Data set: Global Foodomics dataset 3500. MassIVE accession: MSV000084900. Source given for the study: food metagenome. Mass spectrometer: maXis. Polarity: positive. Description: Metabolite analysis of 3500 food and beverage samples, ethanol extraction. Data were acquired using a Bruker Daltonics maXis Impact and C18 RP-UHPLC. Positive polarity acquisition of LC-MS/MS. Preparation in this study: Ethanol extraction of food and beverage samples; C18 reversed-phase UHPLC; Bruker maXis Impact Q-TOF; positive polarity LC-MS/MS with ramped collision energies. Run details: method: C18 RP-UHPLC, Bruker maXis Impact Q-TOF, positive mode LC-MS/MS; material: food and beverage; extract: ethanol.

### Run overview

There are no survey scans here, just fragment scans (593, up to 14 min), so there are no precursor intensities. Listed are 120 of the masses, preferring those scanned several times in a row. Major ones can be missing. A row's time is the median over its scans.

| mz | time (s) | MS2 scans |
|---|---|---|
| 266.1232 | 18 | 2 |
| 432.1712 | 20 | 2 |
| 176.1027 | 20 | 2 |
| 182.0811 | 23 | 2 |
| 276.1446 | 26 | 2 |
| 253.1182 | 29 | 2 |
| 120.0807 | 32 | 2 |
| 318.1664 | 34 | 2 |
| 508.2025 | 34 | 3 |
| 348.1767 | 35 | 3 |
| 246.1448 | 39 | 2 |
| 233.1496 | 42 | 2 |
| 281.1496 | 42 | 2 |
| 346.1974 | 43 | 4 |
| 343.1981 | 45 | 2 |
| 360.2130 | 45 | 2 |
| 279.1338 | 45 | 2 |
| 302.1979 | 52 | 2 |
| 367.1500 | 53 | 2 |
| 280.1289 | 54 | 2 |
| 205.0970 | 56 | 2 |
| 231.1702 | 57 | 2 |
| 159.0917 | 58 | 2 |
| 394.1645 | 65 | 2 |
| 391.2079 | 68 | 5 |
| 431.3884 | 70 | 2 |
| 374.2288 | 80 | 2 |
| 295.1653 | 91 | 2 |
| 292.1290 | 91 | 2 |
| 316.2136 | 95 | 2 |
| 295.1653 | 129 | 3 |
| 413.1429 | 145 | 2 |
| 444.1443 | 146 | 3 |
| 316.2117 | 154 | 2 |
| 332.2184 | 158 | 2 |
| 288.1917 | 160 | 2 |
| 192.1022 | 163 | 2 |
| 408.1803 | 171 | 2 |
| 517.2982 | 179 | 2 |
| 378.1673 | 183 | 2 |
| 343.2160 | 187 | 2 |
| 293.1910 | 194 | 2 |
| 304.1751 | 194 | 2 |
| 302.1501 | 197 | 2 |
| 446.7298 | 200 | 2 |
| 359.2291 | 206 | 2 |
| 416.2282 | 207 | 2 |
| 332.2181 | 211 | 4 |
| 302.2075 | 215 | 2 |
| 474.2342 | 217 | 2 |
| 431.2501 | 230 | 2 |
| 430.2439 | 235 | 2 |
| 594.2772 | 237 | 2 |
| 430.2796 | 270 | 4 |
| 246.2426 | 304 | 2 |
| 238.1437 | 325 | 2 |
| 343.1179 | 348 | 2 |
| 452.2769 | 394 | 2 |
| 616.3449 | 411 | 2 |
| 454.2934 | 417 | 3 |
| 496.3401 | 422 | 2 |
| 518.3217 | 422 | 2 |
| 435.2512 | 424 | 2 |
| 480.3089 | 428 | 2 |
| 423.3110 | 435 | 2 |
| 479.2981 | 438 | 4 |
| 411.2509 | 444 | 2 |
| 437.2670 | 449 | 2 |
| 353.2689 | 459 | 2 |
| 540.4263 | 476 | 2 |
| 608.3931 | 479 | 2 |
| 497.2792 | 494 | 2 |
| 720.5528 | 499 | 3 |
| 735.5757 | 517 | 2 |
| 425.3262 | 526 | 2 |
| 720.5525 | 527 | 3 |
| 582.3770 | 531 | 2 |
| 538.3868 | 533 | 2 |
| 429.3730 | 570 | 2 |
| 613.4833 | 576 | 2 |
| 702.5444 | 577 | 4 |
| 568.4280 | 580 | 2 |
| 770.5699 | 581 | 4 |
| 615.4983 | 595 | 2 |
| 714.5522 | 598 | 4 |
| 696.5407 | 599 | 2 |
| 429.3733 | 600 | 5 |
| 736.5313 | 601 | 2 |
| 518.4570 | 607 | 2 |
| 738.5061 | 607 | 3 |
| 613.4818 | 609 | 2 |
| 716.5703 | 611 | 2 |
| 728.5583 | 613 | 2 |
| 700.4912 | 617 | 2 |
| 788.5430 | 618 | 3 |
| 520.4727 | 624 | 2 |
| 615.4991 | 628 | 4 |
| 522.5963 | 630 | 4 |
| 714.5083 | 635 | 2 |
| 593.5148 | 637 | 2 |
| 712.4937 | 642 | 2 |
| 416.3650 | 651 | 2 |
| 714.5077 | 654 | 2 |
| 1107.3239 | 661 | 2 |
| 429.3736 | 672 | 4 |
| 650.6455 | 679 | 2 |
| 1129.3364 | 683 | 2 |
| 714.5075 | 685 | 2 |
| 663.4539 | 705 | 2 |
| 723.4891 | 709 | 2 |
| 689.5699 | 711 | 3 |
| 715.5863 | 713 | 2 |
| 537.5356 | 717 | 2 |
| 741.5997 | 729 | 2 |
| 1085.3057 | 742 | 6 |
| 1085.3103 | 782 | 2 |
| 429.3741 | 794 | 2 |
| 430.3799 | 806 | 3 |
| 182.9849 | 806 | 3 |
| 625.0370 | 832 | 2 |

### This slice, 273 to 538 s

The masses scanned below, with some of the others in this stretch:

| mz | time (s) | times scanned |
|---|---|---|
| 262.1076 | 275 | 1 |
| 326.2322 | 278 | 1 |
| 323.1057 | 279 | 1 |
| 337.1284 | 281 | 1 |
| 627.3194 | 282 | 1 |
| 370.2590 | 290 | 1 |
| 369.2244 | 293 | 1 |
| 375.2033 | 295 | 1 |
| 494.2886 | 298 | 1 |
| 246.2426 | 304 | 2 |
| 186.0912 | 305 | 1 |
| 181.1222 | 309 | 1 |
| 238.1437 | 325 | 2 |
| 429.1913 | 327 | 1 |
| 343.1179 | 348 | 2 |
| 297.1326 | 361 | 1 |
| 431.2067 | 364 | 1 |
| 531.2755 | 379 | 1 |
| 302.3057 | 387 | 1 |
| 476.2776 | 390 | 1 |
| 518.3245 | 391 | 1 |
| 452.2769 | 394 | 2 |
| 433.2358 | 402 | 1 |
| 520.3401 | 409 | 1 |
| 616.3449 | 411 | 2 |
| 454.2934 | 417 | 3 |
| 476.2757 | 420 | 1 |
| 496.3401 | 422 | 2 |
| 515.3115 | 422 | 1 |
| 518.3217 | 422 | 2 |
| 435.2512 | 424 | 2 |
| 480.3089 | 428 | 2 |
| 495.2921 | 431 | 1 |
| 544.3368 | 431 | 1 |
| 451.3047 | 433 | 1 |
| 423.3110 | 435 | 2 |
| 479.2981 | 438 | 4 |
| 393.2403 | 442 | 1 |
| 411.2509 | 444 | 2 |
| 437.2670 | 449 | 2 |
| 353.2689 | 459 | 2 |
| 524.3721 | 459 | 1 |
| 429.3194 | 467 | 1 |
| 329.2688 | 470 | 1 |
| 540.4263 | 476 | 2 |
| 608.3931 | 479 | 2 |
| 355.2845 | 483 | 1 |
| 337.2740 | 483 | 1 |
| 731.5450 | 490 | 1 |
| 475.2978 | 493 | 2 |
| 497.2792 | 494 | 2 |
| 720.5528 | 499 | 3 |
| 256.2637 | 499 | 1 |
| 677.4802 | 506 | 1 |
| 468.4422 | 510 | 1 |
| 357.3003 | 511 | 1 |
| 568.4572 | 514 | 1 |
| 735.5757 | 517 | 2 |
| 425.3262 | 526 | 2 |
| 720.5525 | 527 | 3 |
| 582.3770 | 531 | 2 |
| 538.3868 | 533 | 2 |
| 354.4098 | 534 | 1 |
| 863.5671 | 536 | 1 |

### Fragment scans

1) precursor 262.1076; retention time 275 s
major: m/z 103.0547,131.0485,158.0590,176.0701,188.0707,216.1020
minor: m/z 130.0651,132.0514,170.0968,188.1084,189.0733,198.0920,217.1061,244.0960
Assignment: Ion C14H16NO4+, likely [M+H]+ of C14H15NO4; structure open.
Peaks: 244.0960 C14H14NO3+; 216.1020 C13H14NO2+; 198.0920 C13H12NO+; 188.0707 C11H10NO2+; 176.0701 C10H10NO2+; 170.0968 C12H12N+; 131.0485 C9H7O+; 130.0651 C9H8N+; 103.0547 C8H7+

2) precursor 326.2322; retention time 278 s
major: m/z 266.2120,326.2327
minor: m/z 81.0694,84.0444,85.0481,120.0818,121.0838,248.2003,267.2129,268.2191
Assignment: Composition C18H32NO4+; not identified further.
Peaks: 326.2327 precursor; 266.2120 C16H28NO2+; 248.2003 C16H26NO+; 84.0444 C4H6NO+; 81.0694 C6H9+

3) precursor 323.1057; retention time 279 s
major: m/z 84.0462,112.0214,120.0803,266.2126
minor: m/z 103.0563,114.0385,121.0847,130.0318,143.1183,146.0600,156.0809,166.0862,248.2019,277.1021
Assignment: Candidate ion formulas, none certain: C15H19N2O4S+, score 0.61. If right, neutral C15H18N2O4S, [M+H]+. Under C15H19N2O4S+: assigned ions: 166.0862 C9H12NO2+, 156.0809 C11H10N+, 146.0600 C9H8NO+, 143.1183 C7H15N2O+, 130.0318 C5H8NOS+, 120.0803 C8H10N+, 112.0214 C5H6NS+. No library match.

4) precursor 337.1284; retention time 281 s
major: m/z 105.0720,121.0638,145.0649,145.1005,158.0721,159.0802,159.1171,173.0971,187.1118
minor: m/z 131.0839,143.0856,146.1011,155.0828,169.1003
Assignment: Fragments with one fitting formula: 159.1171 C12H15+, 145.1005 C11H13+, 143.0856 C11H11+. Formula: undetermined. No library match.

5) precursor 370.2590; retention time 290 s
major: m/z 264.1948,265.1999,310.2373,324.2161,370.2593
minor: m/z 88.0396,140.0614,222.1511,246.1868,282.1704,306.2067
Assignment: Tentative composition C20H36NO5+.
Peaks: 370.2593 precursor; 324.2161 C18H30NO4+; 310.2373 C18H32NO3+; 306.2067 C18H28NO3+; 282.1704 C15H24NO4+; 264.1948 C16H26NO2+; 88.0396 C3H6NO2+

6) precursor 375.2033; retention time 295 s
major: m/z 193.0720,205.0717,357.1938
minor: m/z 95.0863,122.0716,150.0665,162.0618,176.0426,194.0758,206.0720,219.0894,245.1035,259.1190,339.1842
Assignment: Tentative composition C19H27N4O4+.
Peaks: 357.1938 C19H25N4O3+; 259.1190 C13H15N4O2+; 245.1035 C12H13N4O2+; 206.0720 C13H8N3+; 205.0717 C9H9N4O2+; 193.0720 C8H9N4O2+; 150.0665 C7H8N3O+; 122.0716 C6H8N3+; 95.0863 C7H11+

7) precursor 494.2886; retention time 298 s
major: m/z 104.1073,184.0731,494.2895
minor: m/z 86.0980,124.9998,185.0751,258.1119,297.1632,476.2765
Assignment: Ion C23H45NO8P+, likely [M+H]+ of C23H44NO8P; structure open. Likely class: Glycerophospholipids.
Peaks: 494.2895 precursor; 476.2765 C23H43NO7P+; 184.0731 C5H15NO4P+; 104.1073 C5H14NO+

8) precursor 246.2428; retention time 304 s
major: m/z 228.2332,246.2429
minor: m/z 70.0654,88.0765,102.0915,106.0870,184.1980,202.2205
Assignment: Composition C14H32NO2+; not identified further.
Peaks: 246.2429 precursor; 228.2332 C14H30NO+

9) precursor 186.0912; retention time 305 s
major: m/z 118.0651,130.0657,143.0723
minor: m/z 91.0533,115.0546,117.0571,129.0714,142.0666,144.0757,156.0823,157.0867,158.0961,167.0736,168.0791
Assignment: Tentatively N-(2-ethynylphenyl)cyclopropanecarboxamide, C#Cc1ccccc1NC(=O)C1CC1 (C12H11NO, [M+H]+).
Ranked candidates for C12H11NO [M+H]+: 51% N-(2-ethynylphenyl)cyclopropanecarboxamide, C#Cc1ccccc1NC(=O)C1CC1; 9% N-(2-ethynylphenyl)but-2-enamide, C#Cc1ccccc1NC(=O)C=CC; 40% something else
Peaks: 158.0961 C11H12N+; 143.0723 C10H9N+•; 130.0657 C9H8N+; 118.0651 C8H8N+; 117.0571 C8H7N+•; 115.0546 C9H7+; 91.0533 C7H7+

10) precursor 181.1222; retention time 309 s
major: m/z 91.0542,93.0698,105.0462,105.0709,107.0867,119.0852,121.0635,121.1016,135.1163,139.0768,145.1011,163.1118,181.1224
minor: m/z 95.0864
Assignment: [M+H]+ of C11H16O2, probably Dihydroactinidiolide, CC1(C)CCCC2(C)OC(=O)C=C12. Likely class: Benzofurans.
Ranked candidates for C11H16O2 [M+H]+: 80% Dihydroactinidiolide, CC1(C)CCCC2(C)OC(=O)C=C12; 20% something else
Peaks: 181.1224 precursor; 163.1118 C11H15O+; 145.1011 C11H13+; 135.1163 C10H15+; 121.1016 C9H13+; 119.0852 C9H11+; 105.0709 C8H9+; 95.0864 C7H11+; 93.0698 C7H9+; 91.0542 C7H7+

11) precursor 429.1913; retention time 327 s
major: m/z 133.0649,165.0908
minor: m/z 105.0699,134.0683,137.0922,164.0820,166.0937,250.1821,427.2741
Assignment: Tentative composition C24H29O7+. Another ion of the same compound would help confirm this.
Peaks: 165.0908 C10H13O2+; 133.0649 C9H9O+; 105.0699 C8H9+

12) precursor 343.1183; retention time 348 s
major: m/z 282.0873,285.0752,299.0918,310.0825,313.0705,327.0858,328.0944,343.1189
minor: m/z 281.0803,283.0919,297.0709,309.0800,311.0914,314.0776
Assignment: [M+H]+ of C19H18O6: Scutellarein tetramethyl ether, COc1ccc(-c2cc(=O)c3c(OC)c(OC)c(OC)cc3o2)cc1, or an isomer much like it.
Ranked candidates for C19H18O6 [M+H]+: 40% Scutellarein tetramethyl ether, COc1ccc(-c2cc(=O)c3c(OC)c(OC)c(OC)cc3o2)cc1; 3% 2-(4-hydroxy-3-methylphenyl)-5,6,7-trimethoxychromen-4-one, COc1cc2oc(-c3ccc(O)c(C)c3)cc(=O)c2c(OC)c1OC; 57% something else
Peaks: 343.1189 precursor; 328.0944 C18H16O6+•; 327.0858 C18H15O6+; 314.0776 C17H14O6+•; 313.0705 C17H13O6+; 311.0914 C18H15O5+; 310.0825 C18H14O5+•; 299.0918 C17H15O5+; 285.0752 C16H13O5+; 281.0803 C17H13O4+

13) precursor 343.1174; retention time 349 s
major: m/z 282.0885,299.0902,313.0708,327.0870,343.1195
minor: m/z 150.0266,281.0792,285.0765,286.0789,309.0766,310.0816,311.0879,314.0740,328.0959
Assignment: C19H18O6, [M+H]+: Scutellarein tetramethyl ether or an isomer (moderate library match). COc1ccc(-c2cc(=O)c3c(OC)c(OC)c(OC)cc3o2)cc1 The spectrum does not separate it from zapotin (COc1cccc(OC)c1-c1cc(=O)c2c(OC)c(OC)ccc2o1).
Peaks: 343.1195 precursor; 328.0959 C18H16O6+•; 327.0870 C18H15O6+; 313.0708 C17H13O6+; 309.0766 C18H13O5+; 299.0902 C17H15O5+; 285.0765 C16H13O5+; 282.0885 C17H14O4+•

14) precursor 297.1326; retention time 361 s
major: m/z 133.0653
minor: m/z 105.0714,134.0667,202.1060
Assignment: Ion C15H21O6+, likely [M+H]+ of C15H20O6; structure open.
Peaks: 133.0653 C9H9O+

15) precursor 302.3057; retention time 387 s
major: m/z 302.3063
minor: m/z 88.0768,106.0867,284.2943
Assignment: Composition C18H40NO2+; not identified further.
Peaks: 302.3063 precursor; 284.2943 C18H38NO+

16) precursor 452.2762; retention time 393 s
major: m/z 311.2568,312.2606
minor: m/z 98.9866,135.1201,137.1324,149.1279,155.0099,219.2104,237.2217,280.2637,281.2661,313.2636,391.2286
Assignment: [M+H]+ of LPE 16:1, C21H42NO7P (rule-based lipid annotation).
Peaks: 311.2568 C19H35O3+; 280.2637 C18H34NO+

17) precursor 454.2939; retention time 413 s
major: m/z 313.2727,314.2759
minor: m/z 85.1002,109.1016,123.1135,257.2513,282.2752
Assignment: lysophosphatidylethanolamine; LPE 16:0; C21H44NO7P; [M+H]+. The spectrum gives chain length, not branching or attachment site.
Peaks: 313.2727 C19H37O3+; 109.1016 C8H13+

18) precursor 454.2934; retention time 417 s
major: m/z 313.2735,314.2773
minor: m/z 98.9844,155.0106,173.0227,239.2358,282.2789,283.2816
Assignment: Fragments are those of a lysophosphatidylethanolamine. Mass fits LPE 16:0, C21H44NO7P, as [M+H]+.
Peaks: 313.2735 C19H37O3+; 282.2789 C18H36NO+

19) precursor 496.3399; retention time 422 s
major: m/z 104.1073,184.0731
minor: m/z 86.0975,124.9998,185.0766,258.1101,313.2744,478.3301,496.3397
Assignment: lysophosphatidylcholine; LPC 16:0; C24H50NO7P; [M+H]+. Branching and the place of the chain on the backbone are not determined.
Peaks: 496.3397 precursor; 313.2744 C19H37O3+; 184.0731 C5H15NO4P+; 124.9998 C2H6O4P+; 104.1073 C5H14NO+; 86.0975 C5H12N+

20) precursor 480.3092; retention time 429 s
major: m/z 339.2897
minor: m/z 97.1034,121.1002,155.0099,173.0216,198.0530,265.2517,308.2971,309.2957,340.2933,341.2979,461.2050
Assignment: Fragments are those of a lysophosphatidylethanolamine. Mass fits LPE 18:1, C23H46NO7P, as [M+H]+. Double-bond position and branching are not determined.
Peaks: 339.2897 C21H39O3+; 155.0099 C3H8O5P+

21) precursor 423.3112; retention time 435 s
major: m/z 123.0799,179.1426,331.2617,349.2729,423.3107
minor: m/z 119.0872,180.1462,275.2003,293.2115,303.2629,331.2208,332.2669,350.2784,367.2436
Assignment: Ion C25H43O5+, likely [M+H]+ of C25H42O5; structure open.
Peaks: 423.3107 precursor; 349.2729 C22H37O3+; 331.2617 C22H35O2+; 293.2115 C18H29O3+; 275.2003 C18H27O2+; 179.1426 C12H19O+; 123.0799 C8H11O+

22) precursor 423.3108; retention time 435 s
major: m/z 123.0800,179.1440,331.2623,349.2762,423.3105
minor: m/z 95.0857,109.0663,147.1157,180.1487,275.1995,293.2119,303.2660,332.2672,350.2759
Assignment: Ion C25H43O5+, likely [M+H]+ of C25H42O5; structure open.
Peaks: 423.3105 precursor; 331.2623 C22H35O2+; 293.2119 C18H29O3+; 275.1995 C18H27O2+; 179.1440 C12H19O+; 123.0800 C8H11O+; 95.0857 C7H11+

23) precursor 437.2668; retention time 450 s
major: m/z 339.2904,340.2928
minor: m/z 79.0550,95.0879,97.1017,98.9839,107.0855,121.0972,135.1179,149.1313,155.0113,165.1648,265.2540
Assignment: Ion C21H42O7P+, likely [M+H]+ of C21H41O7P; structure open.
Peaks: 339.2904 C21H39O3+; 265.2540 C18H33O+; 165.1648 C12H21+; 155.0113 C3H8O5P+; 107.0855 C8H11+; 98.9839 H4O4P+; 79.0550 C6H7+

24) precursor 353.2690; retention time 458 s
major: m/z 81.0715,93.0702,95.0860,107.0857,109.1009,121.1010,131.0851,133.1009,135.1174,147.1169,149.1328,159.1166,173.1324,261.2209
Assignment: Ion C21H37O4+, likely [M+H]+ of C21H36O4; structure open. Likely class: Fatty Acyls.
Peaks: 261.2209 C18H29O+; 173.1324 C13H17+; 159.1166 C12H15+; 149.1328 C11H17+; 147.1169 C11H15+; 135.1174 C10H15+; 133.1009 C10H13+; 131.0851 C10H11+; 121.1010 C9H13+; 109.1009 C8H13+; 107.0857 C8H11+; 95.0860 C7H11+; 93.0702 C7H9+

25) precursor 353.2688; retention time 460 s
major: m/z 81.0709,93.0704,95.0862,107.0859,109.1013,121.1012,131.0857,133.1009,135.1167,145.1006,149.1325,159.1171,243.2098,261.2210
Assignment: Lipid MG 18:3 (C21H36O4, [M+H]+); chains and positions are not fixed.
Peaks: 261.2210 C18H29O+; 243.2098 C18H27+; 159.1171 C12H15+; 149.1325 C11H17+; 145.1006 C11H13+; 135.1167 C10H15+; 133.1009 C10H13+; 131.0857 C10H11+; 121.1012 C9H13+; 109.1013 C8H13+; 107.0859 C8H11+; 95.0862 C7H11+; 93.0704 C7H9+

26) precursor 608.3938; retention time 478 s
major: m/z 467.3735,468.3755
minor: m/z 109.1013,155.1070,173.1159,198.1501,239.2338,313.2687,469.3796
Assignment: Composition C30H59NO9P+; not identified further. Likely class: Glycerophospholipids.
Peaks: 467.3735 C28H51O5+; 155.1070 C9H15O2+; 109.1013 C8H13+

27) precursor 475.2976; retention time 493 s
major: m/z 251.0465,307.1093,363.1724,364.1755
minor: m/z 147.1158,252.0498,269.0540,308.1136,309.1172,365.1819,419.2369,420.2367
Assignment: Ion C28H44O4P+, likely [M+H]+ of C28H43O4P; structure open.
Peaks: 363.1724 C20H28O4P+; 307.1093 C16H20O4P+; 251.0465 C12H12O4P+

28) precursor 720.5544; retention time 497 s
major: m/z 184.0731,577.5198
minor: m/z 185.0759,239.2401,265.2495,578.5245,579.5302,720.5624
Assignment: PC 31:0, C39H78NO8P, [M+H]+; phosphatidylcholine by its class-specific fragments.
Peaks: 720.5624 precursor; 577.5198 C37H69O4+; 184.0731 C5H15NO4P+

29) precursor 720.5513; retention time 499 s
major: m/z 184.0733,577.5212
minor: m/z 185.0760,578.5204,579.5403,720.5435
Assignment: Fragments are those of a phosphatidylcholine. Mass fits PC 31:0, C39H78NO8P, as [M+H]+. Only the total of carbons and double bonds is known.
Peaks: 577.5212 C37H69O4+; 184.0733 C5H15NO4P+

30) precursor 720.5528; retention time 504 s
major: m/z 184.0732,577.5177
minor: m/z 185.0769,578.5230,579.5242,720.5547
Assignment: Level 3: PC 31:0 | C39H78NO8P | [M+H]+.
Peaks: 720.5547 precursor; 577.5177 C37H69O4+; 184.0732 C5H15NO4P+

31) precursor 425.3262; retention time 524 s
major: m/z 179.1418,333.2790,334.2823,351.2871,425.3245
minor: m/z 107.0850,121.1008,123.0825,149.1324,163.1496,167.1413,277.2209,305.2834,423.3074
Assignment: Fragments with one fitting formula: 149.1324 C11H17+, 121.1008 C9H13+, 107.0850 C8H11+. Formula: undetermined. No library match.

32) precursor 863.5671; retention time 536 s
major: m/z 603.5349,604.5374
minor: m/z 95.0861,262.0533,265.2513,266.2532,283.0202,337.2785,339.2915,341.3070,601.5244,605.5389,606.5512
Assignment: Ion C45H84O13P+, likely [M+H]+ of C45H83O13P; structure open. Likely class: Glycerophospholipids.
Peaks: 603.5349 C39H71O4+

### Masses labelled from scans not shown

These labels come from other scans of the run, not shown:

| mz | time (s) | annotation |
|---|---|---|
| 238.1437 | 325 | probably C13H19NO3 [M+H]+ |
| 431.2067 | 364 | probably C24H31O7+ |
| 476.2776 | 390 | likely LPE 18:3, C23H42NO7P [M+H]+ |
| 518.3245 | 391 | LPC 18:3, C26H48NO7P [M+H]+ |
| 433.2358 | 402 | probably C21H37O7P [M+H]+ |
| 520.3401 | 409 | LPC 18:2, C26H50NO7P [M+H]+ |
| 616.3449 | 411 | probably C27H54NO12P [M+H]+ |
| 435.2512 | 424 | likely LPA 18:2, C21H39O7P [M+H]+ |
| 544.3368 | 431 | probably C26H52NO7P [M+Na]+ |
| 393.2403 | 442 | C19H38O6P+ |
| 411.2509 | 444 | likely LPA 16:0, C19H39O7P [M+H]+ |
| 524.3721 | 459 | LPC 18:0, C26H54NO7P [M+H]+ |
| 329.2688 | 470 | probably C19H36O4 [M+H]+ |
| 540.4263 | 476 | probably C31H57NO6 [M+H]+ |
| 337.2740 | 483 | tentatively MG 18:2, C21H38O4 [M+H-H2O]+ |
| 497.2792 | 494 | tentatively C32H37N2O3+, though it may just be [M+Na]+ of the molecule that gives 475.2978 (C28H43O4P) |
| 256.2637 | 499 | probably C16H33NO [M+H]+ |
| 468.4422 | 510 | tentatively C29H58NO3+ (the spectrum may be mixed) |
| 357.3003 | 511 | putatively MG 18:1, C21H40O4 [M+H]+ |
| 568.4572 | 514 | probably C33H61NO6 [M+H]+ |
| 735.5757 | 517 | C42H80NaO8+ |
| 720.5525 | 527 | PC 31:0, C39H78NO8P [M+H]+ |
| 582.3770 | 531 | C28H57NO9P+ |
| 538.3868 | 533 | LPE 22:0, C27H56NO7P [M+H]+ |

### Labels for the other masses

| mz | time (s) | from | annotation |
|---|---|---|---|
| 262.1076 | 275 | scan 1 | probably C14H15NO4 [M+H]+ |
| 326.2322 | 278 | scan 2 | C18H32NO4+ |
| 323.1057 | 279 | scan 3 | unknown |
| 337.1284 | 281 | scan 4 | unknown |
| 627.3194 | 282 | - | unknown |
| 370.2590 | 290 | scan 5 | tentatively C20H36NO5+ |
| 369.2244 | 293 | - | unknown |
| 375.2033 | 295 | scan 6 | tentatively C19H27N4O4+ |
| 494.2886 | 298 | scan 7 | probably C23H44NO8P [M+H]+ |
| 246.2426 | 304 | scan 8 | C14H32NO2+ |
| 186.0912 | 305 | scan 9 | tentatively N-(2-ethynylphenyl)cyclopropanecarboxamide, C12H11NO [M+H]+ |
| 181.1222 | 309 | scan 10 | likely Dihydroactinidiolide, C11H16O2 [M+H]+ |
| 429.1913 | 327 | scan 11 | tentatively C24H29O7+ |
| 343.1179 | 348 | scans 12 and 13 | Scutellarein tetramethyl ether or an isomer, C19H18O6 [M+H]+ |
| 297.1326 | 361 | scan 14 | probably C15H20O6 [M+H]+ |
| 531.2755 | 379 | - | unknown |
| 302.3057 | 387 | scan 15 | C18H40NO2+ |
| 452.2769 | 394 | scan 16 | LPE 16:1, C21H42NO7P [M+H]+ |
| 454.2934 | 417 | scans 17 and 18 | LPE 16:0, C21H44NO7P [M+H]+ |
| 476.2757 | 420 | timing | probably [M+Na]+ of the molecule that gives 454.2934 (LPE 16:0) |
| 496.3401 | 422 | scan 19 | LPC 16:0, C24H50NO7P [M+H]+ |
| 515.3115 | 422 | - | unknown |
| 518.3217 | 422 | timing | probably [M+Na]+ of the molecule that gives 496.3401 (LPC 16:0) |
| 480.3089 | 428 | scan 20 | LPE 18:1, C23H46NO7P [M+H]+ |
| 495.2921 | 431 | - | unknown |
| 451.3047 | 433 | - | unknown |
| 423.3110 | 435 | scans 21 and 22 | probably C25H42O5 [M+H]+ |
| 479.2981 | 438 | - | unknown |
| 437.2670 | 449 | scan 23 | probably C21H41O7P [M+H]+ |
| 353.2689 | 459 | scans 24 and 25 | MG 18:3, C21H36O4 [M+H]+ |
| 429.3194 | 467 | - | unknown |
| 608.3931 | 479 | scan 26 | C30H59NO9P+ |
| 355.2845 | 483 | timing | probably [M+H]+ of the molecule that gives 337.2740 (tentatively MG 18:2) |
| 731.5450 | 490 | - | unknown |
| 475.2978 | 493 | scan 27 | probably C28H43O4P [M+H]+ |
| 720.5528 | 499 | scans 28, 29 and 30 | PC 31:0, C39H78NO8P [M+H]+ |
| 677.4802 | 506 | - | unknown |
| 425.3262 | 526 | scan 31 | unknown |
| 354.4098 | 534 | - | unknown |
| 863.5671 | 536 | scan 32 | probably C45H83O13P [M+H]+ |

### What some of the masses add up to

- At 417 s, 2 masses probably come from one molecule, LPE 16:0 (C21H44NO7P): 454.2934 [M+H]+ and 476.2757 [M+Na]+.
- At 422 s, 2 masses probably come from one molecule, LPC 16:0 (C24H50NO7P): 496.3401 [M+H]+ and 518.3217 [M+Na]+.
- At 483 s, 2 masses probably come from one molecule, tentatively MG 18:2 (C21H38O4): 337.2740 [M+H-H2O]+ and 355.2845 [M+H]+.